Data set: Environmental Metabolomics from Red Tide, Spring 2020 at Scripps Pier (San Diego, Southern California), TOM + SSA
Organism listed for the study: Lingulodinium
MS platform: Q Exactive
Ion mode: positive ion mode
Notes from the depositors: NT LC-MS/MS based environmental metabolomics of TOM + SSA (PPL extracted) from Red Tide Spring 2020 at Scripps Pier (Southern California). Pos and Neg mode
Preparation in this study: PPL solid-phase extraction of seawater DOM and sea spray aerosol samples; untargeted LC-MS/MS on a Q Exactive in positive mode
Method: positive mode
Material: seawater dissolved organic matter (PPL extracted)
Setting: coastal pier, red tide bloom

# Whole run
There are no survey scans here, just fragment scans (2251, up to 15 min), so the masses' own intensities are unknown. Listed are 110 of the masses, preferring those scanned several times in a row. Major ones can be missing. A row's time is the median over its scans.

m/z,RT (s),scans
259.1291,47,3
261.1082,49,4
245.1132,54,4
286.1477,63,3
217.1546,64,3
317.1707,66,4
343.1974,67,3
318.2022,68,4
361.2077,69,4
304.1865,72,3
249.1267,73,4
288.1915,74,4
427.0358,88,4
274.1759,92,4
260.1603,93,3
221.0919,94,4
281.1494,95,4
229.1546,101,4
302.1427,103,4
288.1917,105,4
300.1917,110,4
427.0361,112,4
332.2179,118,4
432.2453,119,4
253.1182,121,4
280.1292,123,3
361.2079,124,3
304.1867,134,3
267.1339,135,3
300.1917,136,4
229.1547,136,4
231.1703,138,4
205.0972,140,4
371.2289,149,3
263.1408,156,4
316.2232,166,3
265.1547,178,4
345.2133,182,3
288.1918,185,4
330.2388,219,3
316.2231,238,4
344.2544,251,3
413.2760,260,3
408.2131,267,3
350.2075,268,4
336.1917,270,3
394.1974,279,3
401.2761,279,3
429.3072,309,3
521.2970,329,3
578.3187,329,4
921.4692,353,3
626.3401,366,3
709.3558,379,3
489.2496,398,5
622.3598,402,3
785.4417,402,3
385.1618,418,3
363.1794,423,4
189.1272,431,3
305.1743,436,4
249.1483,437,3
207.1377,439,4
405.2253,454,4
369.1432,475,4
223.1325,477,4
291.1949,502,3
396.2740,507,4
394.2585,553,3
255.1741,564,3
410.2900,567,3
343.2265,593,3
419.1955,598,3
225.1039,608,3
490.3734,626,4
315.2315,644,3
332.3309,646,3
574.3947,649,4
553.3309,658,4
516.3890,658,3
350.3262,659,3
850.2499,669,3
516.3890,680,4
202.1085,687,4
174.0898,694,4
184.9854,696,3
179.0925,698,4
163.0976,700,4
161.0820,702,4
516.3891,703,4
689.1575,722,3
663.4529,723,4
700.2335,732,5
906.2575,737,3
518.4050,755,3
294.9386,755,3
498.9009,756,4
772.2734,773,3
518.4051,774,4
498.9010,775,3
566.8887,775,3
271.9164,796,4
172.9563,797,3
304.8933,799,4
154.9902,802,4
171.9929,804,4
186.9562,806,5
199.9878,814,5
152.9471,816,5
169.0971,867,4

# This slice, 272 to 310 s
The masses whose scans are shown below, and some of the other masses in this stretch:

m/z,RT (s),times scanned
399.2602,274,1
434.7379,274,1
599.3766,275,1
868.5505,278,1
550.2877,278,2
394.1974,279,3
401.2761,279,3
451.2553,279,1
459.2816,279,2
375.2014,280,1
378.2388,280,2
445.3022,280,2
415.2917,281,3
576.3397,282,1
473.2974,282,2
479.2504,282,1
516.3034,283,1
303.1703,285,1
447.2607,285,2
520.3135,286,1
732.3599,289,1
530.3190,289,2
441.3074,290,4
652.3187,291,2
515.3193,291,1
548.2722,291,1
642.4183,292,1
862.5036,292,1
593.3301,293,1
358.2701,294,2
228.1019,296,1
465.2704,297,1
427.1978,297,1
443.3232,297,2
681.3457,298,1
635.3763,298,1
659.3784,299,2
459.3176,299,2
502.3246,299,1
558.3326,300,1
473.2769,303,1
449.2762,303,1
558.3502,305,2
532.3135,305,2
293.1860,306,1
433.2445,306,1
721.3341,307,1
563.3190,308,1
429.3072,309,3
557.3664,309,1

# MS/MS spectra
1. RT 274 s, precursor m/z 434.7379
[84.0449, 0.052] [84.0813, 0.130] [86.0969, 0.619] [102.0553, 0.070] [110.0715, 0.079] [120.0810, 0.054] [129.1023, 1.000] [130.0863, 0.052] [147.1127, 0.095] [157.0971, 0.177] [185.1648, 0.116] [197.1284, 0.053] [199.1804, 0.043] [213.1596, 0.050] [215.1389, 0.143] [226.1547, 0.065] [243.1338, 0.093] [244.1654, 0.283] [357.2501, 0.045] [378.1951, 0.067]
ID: By mass alone: 157.0971 C7H13N2O2+, 147.1127 C6H15N2O2+, 130.0863 C6H12NO2+, 110.0715 C5H8N3+, 102.0553 C4H8NO2+, 86.0969 C5H12N+, 84.0813 C5H10N+, 84.0449 C4H6NO+. Formula: undetermined. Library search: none.

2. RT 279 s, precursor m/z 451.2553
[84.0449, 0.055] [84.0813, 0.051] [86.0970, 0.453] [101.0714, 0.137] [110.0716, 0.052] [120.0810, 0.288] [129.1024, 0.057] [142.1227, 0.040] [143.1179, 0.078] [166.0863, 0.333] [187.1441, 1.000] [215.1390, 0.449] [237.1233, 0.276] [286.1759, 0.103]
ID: Ion C22H35N4O6+, likely [M+H]+ of C22H34N4O6; structure open.
Assigned peaks:
  84.0449 C4H6NO+
  84.0813 C5H10N+
  86.0970 C5H12N+
  101.0714 C4H9N2O+
  110.0716 C5H8N3+
  142.1227 C8H16NO+
  143.1179 C7H15N2O+
  166.0863 C9H12NO2+
  187.1441 C9H19N2O2+
  215.1390 C10H19N2O3+
  237.1233 C12H17N2O3+
  286.1759 C13H24N3O4+

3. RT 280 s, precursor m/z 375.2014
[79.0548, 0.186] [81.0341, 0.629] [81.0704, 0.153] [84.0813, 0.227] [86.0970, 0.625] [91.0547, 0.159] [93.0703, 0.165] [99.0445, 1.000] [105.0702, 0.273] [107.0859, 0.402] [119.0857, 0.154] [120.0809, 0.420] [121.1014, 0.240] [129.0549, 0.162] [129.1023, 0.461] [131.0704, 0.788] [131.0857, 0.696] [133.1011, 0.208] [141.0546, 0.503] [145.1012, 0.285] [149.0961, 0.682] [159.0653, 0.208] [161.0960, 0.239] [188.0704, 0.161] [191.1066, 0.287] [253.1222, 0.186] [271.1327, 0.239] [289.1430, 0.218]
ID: By mass alone: 159.0653 C7H11O4+, 149.0961 C10H13O+, 145.1012 C11H13+, 141.0546 C7H9O3+, 133.1011 C10H13+, 131.0857 C10H11+, 131.0704 C6H11O3+, 129.0549 C6H9O3+, 121.1014 C9H13+, 119.0857 C9H11+, 107.0859 C8H11+, 105.0702 C8H9+, 99.0445 C5H7O2+, 93.0703 C7H9+, 91.0547 C7H7+, 86.0970 C5H12N+, 84.0813 C5H10N+, 81.0704 C6H9+, 81.0341 C5H5O+, 79.0548 C6H7+. Formula: undetermined. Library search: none.

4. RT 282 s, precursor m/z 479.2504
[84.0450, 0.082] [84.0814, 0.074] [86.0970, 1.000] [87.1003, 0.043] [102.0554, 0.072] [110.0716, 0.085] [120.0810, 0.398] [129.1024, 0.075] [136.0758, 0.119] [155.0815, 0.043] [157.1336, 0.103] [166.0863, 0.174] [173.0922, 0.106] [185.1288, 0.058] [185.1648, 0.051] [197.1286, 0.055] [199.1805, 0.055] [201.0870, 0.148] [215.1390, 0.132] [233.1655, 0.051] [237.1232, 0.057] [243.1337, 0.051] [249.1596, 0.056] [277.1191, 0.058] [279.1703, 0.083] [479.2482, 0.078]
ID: Ion C23H35N4O7+, likely [M+H]+ of C23H34N4O7; structure open.
Assigned peaks:
  84.0450 C4H6NO+
  84.0814 C5H10N+
  86.0970 C5H12N+
  102.0554 C4H8NO2+
  110.0716 C5H8N3+
  136.0758 C8H10NO+
  155.0815 C7H11N2O2+
  157.1336 C8H17N2O+
  166.0863 C9H12NO2+
  173.0922 C7H13N2O3+
  185.1288 C9H17N2O2+
  185.1648 C10H21N2O+
  197.1286 C10H17N2O2+
  199.1805 C11H23N2O+
  201.0870 C8H13N2O4+
  215.1390 C10H19N2O3+
  233.1655 C14H21N2O+
  237.1232 C12H17N2O3+
  243.1337 C11H19N2O4+
  249.1596 C14H21N2O2+
  277.1191 C14H17N2O4+
  279.1703 C15H23N2O3+
  479.2482 C23H35N4O7+ (precursor)

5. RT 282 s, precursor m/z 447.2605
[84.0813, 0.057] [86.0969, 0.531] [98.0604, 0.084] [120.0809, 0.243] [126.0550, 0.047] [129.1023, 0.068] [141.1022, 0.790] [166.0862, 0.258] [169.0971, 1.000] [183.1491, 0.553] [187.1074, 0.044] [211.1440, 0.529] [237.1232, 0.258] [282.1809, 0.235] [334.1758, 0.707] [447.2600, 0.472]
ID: Ion C23H35N4O5+, likely [M+H]+ of C23H34N4O5; structure open.
Assigned peaks:
  84.0813 C5H10N+
  86.0969 C5H12N+
  98.0604 C5H8NO+
  126.0550 C6H8NO2+
  141.1022 C7H13N2O+
  166.0862 C9H12NO2+
  169.0971 C8H13N2O2+
  183.1491 C10H19N2O+
  187.1074 C8H15N2O3+
  211.1440 C11H19N2O2+
  237.1232 C12H17N2O3+
  282.1809 C14H24N3O3+
  334.1758 C17H24N3O4+
  447.2600 C23H35N4O5+ (precursor)
Candidates for C23H34N4O5 [M+H]+, with the chance of each:
  CC(C)CC(N)C(=O)N1CCCC1C(=O)NC(C)C(=O)NC(Cc1ccccc1)C(=O)O (in silico) (6%)
  CCC(C)C(N)C(=O)N1CCCC1C(=O)NC(C)C(=O)NC(Cc1ccccc1)C(=O)O (in silico) (4%)
  none of these (90%)

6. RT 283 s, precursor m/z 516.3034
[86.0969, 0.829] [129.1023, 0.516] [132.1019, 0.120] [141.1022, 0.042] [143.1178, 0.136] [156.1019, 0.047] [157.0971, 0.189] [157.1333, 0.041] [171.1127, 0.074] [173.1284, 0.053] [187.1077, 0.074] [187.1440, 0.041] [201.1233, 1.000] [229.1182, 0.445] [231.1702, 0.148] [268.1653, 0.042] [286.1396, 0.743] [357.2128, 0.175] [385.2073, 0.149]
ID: Ion C23H42N5O8+, likely [M+H]+ of C23H41N5O8; structure open.
Assigned peaks:
  86.0969 C5H12N+
  132.1019 C6H14NO2+
  141.1022 C7H13N2O+
  143.1178 C7H15N2O+
  156.1019 C8H14NO2+
  157.0971 C7H13N2O2+
  157.1333 C8H17N2O+
  171.1127 C8H15N2O2+
  173.1284 C8H17N2O2+
  187.1077 C8H15N2O3+
  187.1440 C9H19N2O2+
  201.1233 C9H17N2O3+
  229.1182 C10H17N2O4+
  231.1702 C11H23N2O3+
  268.1653 C13H22N3O3+
  286.1396 C12H20N3O5+
  357.2128 C16H29N4O5+
  385.2073 C17H29N4O6+

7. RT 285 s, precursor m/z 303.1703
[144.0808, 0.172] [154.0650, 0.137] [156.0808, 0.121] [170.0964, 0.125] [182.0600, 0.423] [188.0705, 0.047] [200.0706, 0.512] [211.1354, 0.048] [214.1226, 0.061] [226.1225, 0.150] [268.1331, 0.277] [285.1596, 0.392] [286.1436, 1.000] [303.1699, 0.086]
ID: Ion C17H23N2O3+, likely [M+H]+ of C17H22N2O3; structure open.
Assigned peaks:
  144.0808 C10H10N+
  154.0650 C11H8N+
  156.0808 C11H10N+
  170.0964 C12H12N+
  188.0705 C11H10NO2+
  200.0706 C12H10NO2+
  214.1226 C14H16NO+ loss of C3H7NO2
  226.1225 C15H16NO+ loss of C2H7NO2
  268.1331 C17H18NO2+ loss of H2O + NH3
  285.1596 C17H21N2O2+ loss of H2O
  286.1436 C17H20NO3+ loss of NH3
  303.1699 C17H23N2O3+ (precursor)

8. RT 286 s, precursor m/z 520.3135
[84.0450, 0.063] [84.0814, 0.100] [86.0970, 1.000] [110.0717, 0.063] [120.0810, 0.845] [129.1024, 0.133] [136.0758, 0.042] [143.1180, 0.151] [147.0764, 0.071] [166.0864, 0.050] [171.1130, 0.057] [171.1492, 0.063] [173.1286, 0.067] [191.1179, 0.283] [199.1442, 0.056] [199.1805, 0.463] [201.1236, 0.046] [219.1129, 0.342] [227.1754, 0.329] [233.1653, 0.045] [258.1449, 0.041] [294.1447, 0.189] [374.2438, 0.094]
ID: Ion C26H42N5O6+, likely [M+H]+ of C26H41N5O6; structure open.
Assigned peaks:
  84.0450 C4H6NO+
  84.0814 C5H10N+
  86.0970 C5H12N+
  110.0717 C5H8N3+
  136.0758 C8H10NO+
  143.1180 C7H15N2O+
  147.0764 C5H11N2O3+
  166.0864 C9H12NO2+
  171.1130 C8H15N2O2+
  171.1492 C9H19N2O+
  173.1286 C8H17N2O2+
  191.1179 C11H15N2O+
  199.1442 C10H19N2O2+
  199.1805 C11H23N2O+
  201.1236 C9H17N2O3+
  219.1129 C12H15N2O2+
  227.1754 C12H23N2O2+
  233.1653 C14H21N2O+
  258.1449 C11H20N3O4+
  294.1447 C14H20N3O4+
  374.2438 C21H32N3O3+

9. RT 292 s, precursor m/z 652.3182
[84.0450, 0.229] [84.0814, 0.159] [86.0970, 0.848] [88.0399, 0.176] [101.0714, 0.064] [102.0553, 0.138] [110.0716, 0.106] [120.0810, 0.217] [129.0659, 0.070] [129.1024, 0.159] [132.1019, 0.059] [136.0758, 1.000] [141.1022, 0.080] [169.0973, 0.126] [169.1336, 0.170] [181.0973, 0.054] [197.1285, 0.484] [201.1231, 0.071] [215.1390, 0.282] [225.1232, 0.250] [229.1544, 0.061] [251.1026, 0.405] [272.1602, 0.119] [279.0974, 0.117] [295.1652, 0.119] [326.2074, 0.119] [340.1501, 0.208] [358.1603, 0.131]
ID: Ion C30H46N5O11+, likely [M+H]+ of C30H45N5O11; structure open.
Assigned peaks:
  84.0450 C4H6NO+
  84.0814 C5H10N+
  86.0970 C5H12N+
  88.0399 C3H6NO2+
  101.0714 C4H9N2O+
  102.0553 C4H8NO2+
  110.0716 C5H8N3+
  129.0659 C5H9N2O2+
  132.1019 C6H14NO2+
  136.0758 C8H10NO+
  141.1022 C7H13N2O+
  169.0973 C8H13N2O2+
  169.1336 C9H17N2O+
  181.0973 C9H13N2O2+
  197.1285 C10H17N2O2+
  201.1231 C9H17N2O3+
  215.1390 C10H19N2O3+
  225.1232 C11H17N2O3+
  229.1544 C11H21N2O3+
  251.1026 C12H15N2O4+
  272.1602 C12H22N3O4+
  279.0974 C13H15N2O5+
  295.1652 C15H23N2O4+
  326.2074 C16H28N3O4+
  340.1501 C15H22N3O6+

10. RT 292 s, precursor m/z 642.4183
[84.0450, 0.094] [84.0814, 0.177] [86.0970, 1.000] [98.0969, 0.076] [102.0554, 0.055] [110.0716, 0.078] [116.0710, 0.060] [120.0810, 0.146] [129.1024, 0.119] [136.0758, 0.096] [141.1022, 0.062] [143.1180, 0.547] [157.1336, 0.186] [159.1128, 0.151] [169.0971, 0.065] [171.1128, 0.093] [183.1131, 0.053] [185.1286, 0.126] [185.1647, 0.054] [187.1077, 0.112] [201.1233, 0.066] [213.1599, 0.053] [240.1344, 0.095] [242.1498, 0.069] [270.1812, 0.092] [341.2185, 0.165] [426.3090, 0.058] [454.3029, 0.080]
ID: Ion C30H56N7O8+, likely [M+H]+ of C30H55N7O8; structure open.
Assigned peaks:
  84.0450 C4H6NO+
  84.0814 C5H10N+
  86.0970 C5H12N+
  98.0969 C6H12N+
  102.0554 C4H8NO2+
  110.0716 C5H8N3+
  116.0710 C5H10NO2+
  136.0758 C8H10NO+
  141.1022 C7H13N2O+
  143.1180 C7H15N2O+
  157.1336 C8H17N2O+
  159.1128 C7H15N2O2+
  169.0971 C8H13N2O2+
  171.1128 C8H15N2O2+
  183.1131 C9H15N2O2+
  185.1286 C9H17N2O2+
  185.1647 C10H21N2O+
  187.1077 C8H15N2O3+
  201.1233 C9H17N2O3+
  213.1599 C11H21N2O2+
  240.1344 C11H18N3O3+
  242.1498 C11H20N3O3+
  270.1812 C13H24N3O3+
  426.3090 C21H40N5O4+
  454.3029 C22H40N5O5+

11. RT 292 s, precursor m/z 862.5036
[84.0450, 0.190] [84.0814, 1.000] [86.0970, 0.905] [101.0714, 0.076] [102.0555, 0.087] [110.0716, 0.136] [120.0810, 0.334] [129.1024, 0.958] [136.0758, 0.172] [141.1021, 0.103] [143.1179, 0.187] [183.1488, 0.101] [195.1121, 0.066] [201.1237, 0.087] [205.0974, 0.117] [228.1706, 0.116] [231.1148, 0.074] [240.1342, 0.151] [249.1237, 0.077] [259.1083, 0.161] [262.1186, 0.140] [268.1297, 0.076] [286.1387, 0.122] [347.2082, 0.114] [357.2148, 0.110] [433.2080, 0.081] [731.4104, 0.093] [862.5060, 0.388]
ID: By mass alone: 143.1179 C7H15N2O+, 141.1021 C7H13N2O+, 136.0758 C8H10NO+, 110.0716 C5H8N3+, 102.0555 C4H8NO2+, 101.0714 C4H9N2O+, 86.0970 C5H12N+, 84.0814 C5H10N+, 84.0450 C4H6NO+. Formula: undetermined. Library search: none.

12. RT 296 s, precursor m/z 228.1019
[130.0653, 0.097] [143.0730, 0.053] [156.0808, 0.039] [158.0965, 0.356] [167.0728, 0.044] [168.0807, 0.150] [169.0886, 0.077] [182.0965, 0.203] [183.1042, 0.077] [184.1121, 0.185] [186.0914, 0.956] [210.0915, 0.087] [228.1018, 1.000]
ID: Composition C14H14NO2+; not identified further.
Assigned peaks:
  130.0653 C9H8N+ loss of C5H6O2
  156.0808 C11H10N+ loss of C3H4O2
  158.0965 C11H12N+ loss of C3H2O2
  168.0807 C12H10N+ loss of C2H4O2
  182.0965 C13H12N+ loss of CH2O2
  184.1121 C13H14N+ loss of CO2
  186.0914 C12H12NO+ loss of C2H2O
  210.0915 C14H12NO+ loss of H2O
  228.1018 C14H14NO2+ (precursor)

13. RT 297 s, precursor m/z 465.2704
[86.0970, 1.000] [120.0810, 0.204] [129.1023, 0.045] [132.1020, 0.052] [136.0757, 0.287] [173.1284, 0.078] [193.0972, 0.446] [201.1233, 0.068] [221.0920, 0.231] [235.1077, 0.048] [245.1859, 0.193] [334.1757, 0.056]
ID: Ion C23H37N4O6+, likely [M+H]+ of C23H36N4O6; structure open. Class: Polypeptides.
Assigned peaks:
  86.0970 C5H12N+
  132.1020 C6H14NO2+
  136.0757 C8H10NO+
  173.1284 C8H17N2O2+
  193.0972 C10H13N2O2+
  201.1233 C9H17N2O3+
  221.0920 C11H13N2O3+
  235.1077 C12H15N2O3+
  245.1859 C12H25N2O3+
  334.1757 C17H24N3O4+

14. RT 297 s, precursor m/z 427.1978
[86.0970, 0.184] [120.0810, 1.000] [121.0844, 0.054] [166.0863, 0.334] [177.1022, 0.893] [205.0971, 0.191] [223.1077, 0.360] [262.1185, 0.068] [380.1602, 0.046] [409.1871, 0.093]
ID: Ion C22H27N4O5+, likely [M+H]+ of C22H26N4O5; structure open.
Assigned peaks:
  86.0970 C5H12N+
  166.0863 C9H12NO2+
  177.1022 C10H13N2O+
  205.0971 C11H13N2O2+
  223.1077 C11H15N2O3+
  262.1185 C13H16N3O3+
  380.1602 C21H22N3O4+ loss of CH5NO
  409.1871 C22H25N4O4+ loss of H2O
Candidates for C22H26N4O5 [M+H]+, with the chance of each:
  PheGlyGlyPhe, NC(Cc1ccccc1)C(=O)NCC(=O)NCC(=O)NC(Cc1ccccc1)C(=O)O (12%)
  NCC(=O)NC(Cc1ccccc1)C(=O)NCC(=O)NC(Cc1ccccc1)C(=O)O (in silico) (9%)
  NC(Cc1ccccc1)C(=O)NCC(=O)NC(Cc1ccccc1)C(=O)NCC(=O)O (3%)
  NCC(=O)NC(Cc1ccccc1)C(=O)OC(=O)C(Cc1ccccc1)NC(=O)CN (in silico) (3%)
  none of these (73%)

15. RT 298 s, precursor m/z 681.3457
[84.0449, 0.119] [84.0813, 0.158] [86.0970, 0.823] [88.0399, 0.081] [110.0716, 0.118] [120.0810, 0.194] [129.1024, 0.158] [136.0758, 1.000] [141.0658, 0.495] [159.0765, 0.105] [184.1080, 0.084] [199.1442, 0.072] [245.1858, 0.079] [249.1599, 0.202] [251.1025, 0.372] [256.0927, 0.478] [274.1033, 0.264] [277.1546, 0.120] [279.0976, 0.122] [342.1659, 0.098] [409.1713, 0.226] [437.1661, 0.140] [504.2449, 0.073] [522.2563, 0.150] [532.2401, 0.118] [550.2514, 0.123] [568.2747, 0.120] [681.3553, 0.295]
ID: Ion C31H49N6O11+, likely [M+H]+ of C31H48N6O11; structure open.
Assigned peaks:
  84.0449 C4H6NO+
  84.0813 C5H10N+
  86.0970 C5H12N+
  88.0399 C3H6NO2+
  110.0716 C5H8N3+
  136.0758 C8H10NO+
  141.0658 C6H9N2O2+
  159.0765 C6H11N2O3+
  184.1080 C8H14N3O2+
  199.1442 C10H19N2O2+
  245.1858 C12H25N2O3+
  249.1599 C14H21N2O2+
  251.1025 C12H15N2O4+
  256.0927 C10H14N3O5+
  274.1033 C10H16N3O6+
  277.1546 C15H21N2O3+
  279.0976 C13H15N2O5+
  342.1659 C15H24N3O6+
  437.1661 C19H25N4O8+
  522.2563 C24H36N5O8+
  532.2401 C25H34N5O8+
  550.2514 C25H36N5O9+
  568.2747 C28H42NO11+

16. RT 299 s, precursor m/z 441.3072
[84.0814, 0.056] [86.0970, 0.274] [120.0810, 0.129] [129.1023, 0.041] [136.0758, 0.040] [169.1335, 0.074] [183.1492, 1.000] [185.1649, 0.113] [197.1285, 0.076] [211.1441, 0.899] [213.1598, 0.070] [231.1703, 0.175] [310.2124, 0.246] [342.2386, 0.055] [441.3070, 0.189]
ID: Ion C22H41N4O5+, likely [M+H]+ of C22H40N4O5; structure open.
Assigned peaks:
  84.0814 C5H10N+
  86.0970 C5H12N+
  136.0758 C8H10NO+
  169.1335 C9H17N2O+
  183.1492 C10H19N2O+
  185.1649 C10H21N2O+
  197.1285 C10H17N2O2+
  211.1441 C11H19N2O2+
  213.1598 C11H21N2O2+
  231.1703 C11H23N2O3+
  310.2124 C16H28N3O3+
  342.2386 C17H32N3O4+ loss of C5H9NO
  441.3070 C22H41N4O5+ (precursor)

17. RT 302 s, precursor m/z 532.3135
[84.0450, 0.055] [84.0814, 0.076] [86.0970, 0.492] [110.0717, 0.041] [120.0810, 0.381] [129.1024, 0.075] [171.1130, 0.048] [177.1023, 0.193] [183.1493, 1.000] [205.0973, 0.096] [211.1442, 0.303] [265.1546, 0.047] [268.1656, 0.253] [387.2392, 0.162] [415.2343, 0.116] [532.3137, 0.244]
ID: By mass alone: 86.0970 C5H12N+, 84.0814 C5H10N+, 84.0450 C4H6NO+. Formula: undetermined. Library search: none.

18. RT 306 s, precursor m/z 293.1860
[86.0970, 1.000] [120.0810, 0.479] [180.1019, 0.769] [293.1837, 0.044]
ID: Ion C16H25N2O3+, likely [M+H]+ of C16H24N2O3; structure open. Class: Carboxylic acids and derivatives.
Assigned peaks:
  86.0970 C5H12N+
  180.1019 C10H14NO2+
  293.1837 C16H25N2O3+ (precursor)
Candidates for C16H24N2O3 [M+H]+, with the chance of each:
  COC(=O)C(Cc1ccccc1)NC(=O)C(N)CC(C)C (53%)
  none of these (47%)

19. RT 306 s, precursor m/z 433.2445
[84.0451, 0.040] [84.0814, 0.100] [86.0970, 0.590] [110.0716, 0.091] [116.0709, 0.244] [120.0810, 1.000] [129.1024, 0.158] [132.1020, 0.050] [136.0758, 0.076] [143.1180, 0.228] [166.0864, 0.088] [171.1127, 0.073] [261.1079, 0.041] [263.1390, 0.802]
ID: Ion C22H33N4O5+, likely [M+H]+ of C22H32N4O5; structure open. Class: Polypeptides.
Assigned peaks:
  84.0451 C4H6NO+
  84.0814 C5H10N+
  86.0970 C5H12N+
  110.0716 C5H8N3+
  116.0709 C5H10NO2+
  132.1020 C6H14NO2+
  136.0758 C8H10NO+
  143.1180 C7H15N2O+
  166.0864 C9H12NO2+
  171.1127 C8H15N2O2+
  263.1390 C14H19N2O3+
Candidates for C22H32N4O5 [M+H]+, with the chance of each:
  CC(N)C(=O)NC(C(=O)NC(Cc1ccccc1)C(=O)N1CCCC1C(=O)O)C(C)C (in silico) (14%)
  none of these (86%)

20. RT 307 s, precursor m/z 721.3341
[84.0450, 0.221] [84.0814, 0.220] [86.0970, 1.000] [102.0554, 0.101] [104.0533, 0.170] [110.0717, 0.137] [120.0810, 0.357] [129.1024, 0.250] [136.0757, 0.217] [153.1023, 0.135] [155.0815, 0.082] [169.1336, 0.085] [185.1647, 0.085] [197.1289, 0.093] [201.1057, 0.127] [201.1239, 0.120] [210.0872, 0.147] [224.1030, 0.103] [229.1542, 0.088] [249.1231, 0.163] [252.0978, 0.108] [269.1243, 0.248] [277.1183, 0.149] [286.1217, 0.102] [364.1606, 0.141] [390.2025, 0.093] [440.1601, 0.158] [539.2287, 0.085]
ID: By mass alone: 169.1336 C9H17N2O+, 155.0815 C7H11N2O2+, 153.1023 C8H13N2O+, 136.0757 C8H10NO+, 110.0717 C5H8N3+, 102.0554 C4H8NO2+, 86.0970 C5H12N+, 84.0814 C5H10N+, 84.0450 C4H6NO+. Formula: undetermined. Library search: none.

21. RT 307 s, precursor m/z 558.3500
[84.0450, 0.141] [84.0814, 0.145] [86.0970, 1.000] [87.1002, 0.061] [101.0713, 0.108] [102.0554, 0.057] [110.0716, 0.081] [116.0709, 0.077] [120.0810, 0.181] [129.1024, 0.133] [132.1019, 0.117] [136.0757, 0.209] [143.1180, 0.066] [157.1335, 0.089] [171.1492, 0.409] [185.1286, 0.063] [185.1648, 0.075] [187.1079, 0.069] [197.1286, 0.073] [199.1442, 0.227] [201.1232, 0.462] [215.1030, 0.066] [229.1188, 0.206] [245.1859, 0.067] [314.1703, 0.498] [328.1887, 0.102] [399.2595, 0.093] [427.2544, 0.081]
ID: Ion C26H48N5O8+, likely [M+H]+ of C26H47N5O8; structure open.
Assigned peaks:
  84.0450 C4H6NO+
  84.0814 C5H10N+
  86.0970 C5H12N+
  101.0713 C4H9N2O+
  102.0554 C4H8NO2+
  110.0716 C5H8N3+
  116.0709 C5H10NO2+
  132.1019 C6H14NO2+
  136.0757 C8H10NO+
  143.1180 C7H15N2O+
  157.1335 C8H17N2O+
  171.1492 C9H19N2O+
  185.1286 C9H17N2O2+
  185.1648 C10H21N2O+
  187.1079 C8H15N2O3+
  197.1286 C10H17N2O2+
  199.1442 C10H19N2O2+
  201.1232 C9H17N2O3+
  215.1030 C9H15N2O4+
  229.1188 C10H17N2O4+
  245.1859 C12H25N2O3+
  314.1703 C14H24N3O5+
  328.1887 C17H28O6+•
  399.2595 C19H35N4O5+
  427.2544 C20H35N4O6+

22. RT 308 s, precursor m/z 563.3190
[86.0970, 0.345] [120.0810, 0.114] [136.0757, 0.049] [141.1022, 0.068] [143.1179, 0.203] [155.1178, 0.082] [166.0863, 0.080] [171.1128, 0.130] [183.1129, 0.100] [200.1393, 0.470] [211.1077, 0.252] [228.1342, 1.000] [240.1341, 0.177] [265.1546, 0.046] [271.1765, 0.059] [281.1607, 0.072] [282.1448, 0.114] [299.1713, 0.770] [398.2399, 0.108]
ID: Ion C27H43N6O7+, likely [M+H]+ of C27H42N6O7; structure open. Class: Carboxylic acids and derivatives.
Assigned peaks:
  86.0970 C5H12N+
  136.0757 C8H10NO+
  141.1022 C7H13N2O+
  143.1179 C7H15N2O+
  155.1178 C8H15N2O+
  166.0863 C9H12NO2+
  171.1128 C8H15N2O2+
  183.1129 C9H15N2O2+
  200.1393 C9H18N3O2+
  211.1077 C10H15N2O3+
  228.1342 C10H18N3O3+
  240.1341 C11H18N3O3+
  265.1546 C14H21N2O3+
  271.1765 C12H23N4O3+
  282.1448 C13H20N3O4+
  299.1713 C13H23N4O4+
  398.2399 C18H32N5O5+
Candidates for C27H42N6O7 [M+H]+, with the chance of each:
  CC(C)CC(NC(=O)C(N)CC(N)=O)C(=O)NC(C)C(=O)NC(C(=O)NC(Cc1ccccc1)C(=O)O)C(C)C (in silico) (20%)
  none of these (80%)

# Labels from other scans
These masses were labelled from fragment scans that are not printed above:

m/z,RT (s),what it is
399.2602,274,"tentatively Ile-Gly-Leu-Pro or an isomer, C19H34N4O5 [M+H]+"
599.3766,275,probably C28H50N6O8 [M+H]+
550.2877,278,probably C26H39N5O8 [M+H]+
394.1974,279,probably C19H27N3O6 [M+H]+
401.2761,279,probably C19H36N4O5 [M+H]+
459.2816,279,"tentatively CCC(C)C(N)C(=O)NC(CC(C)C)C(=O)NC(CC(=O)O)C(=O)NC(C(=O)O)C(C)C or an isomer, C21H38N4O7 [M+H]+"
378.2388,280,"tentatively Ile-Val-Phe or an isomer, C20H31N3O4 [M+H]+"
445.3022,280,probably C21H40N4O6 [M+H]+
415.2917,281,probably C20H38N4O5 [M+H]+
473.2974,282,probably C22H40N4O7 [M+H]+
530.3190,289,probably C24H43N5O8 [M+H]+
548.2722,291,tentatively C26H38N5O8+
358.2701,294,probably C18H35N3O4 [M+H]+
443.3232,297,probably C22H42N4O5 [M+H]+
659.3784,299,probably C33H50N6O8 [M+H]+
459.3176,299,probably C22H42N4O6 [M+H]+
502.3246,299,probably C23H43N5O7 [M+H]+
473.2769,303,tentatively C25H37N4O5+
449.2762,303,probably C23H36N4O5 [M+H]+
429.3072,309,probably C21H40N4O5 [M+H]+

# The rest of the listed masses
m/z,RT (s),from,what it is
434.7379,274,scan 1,no label
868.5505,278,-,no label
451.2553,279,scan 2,probably C22H34N4O6 [M+H]+
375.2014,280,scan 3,no label
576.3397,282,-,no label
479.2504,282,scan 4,probably C23H34N4O7 [M+H]+
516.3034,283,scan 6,probably C23H41N5O8 [M+H]+
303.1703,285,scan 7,probably C17H22N2O3 [M+H]+
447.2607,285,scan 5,probably C23H34N4O5 [M+H]+
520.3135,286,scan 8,probably C26H41N5O6 [M+H]+
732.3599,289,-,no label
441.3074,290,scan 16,probably C22H40N4O5 [M+H]+
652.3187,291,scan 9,probably C30H45N5O11 [M+H]+
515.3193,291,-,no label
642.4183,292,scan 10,probably C30H55N7O8 [M+H]+
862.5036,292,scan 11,no label
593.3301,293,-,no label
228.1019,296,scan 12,C14H14NO2+
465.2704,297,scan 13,probably C23H36N4O6 [M+H]+
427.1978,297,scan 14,probably C22H26N4O5 [M+H]+
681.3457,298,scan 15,probably C31H48N6O11 [M+H]+
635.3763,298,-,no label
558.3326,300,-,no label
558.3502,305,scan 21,probably C26H47N5O8 [M+H]+
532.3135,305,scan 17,no label
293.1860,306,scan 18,probably C16H24N2O3 [M+H]+
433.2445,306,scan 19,probably C22H32N4O5 [M+H]+
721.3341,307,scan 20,no label
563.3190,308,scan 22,probably C27H42N6O7 [M+H]+
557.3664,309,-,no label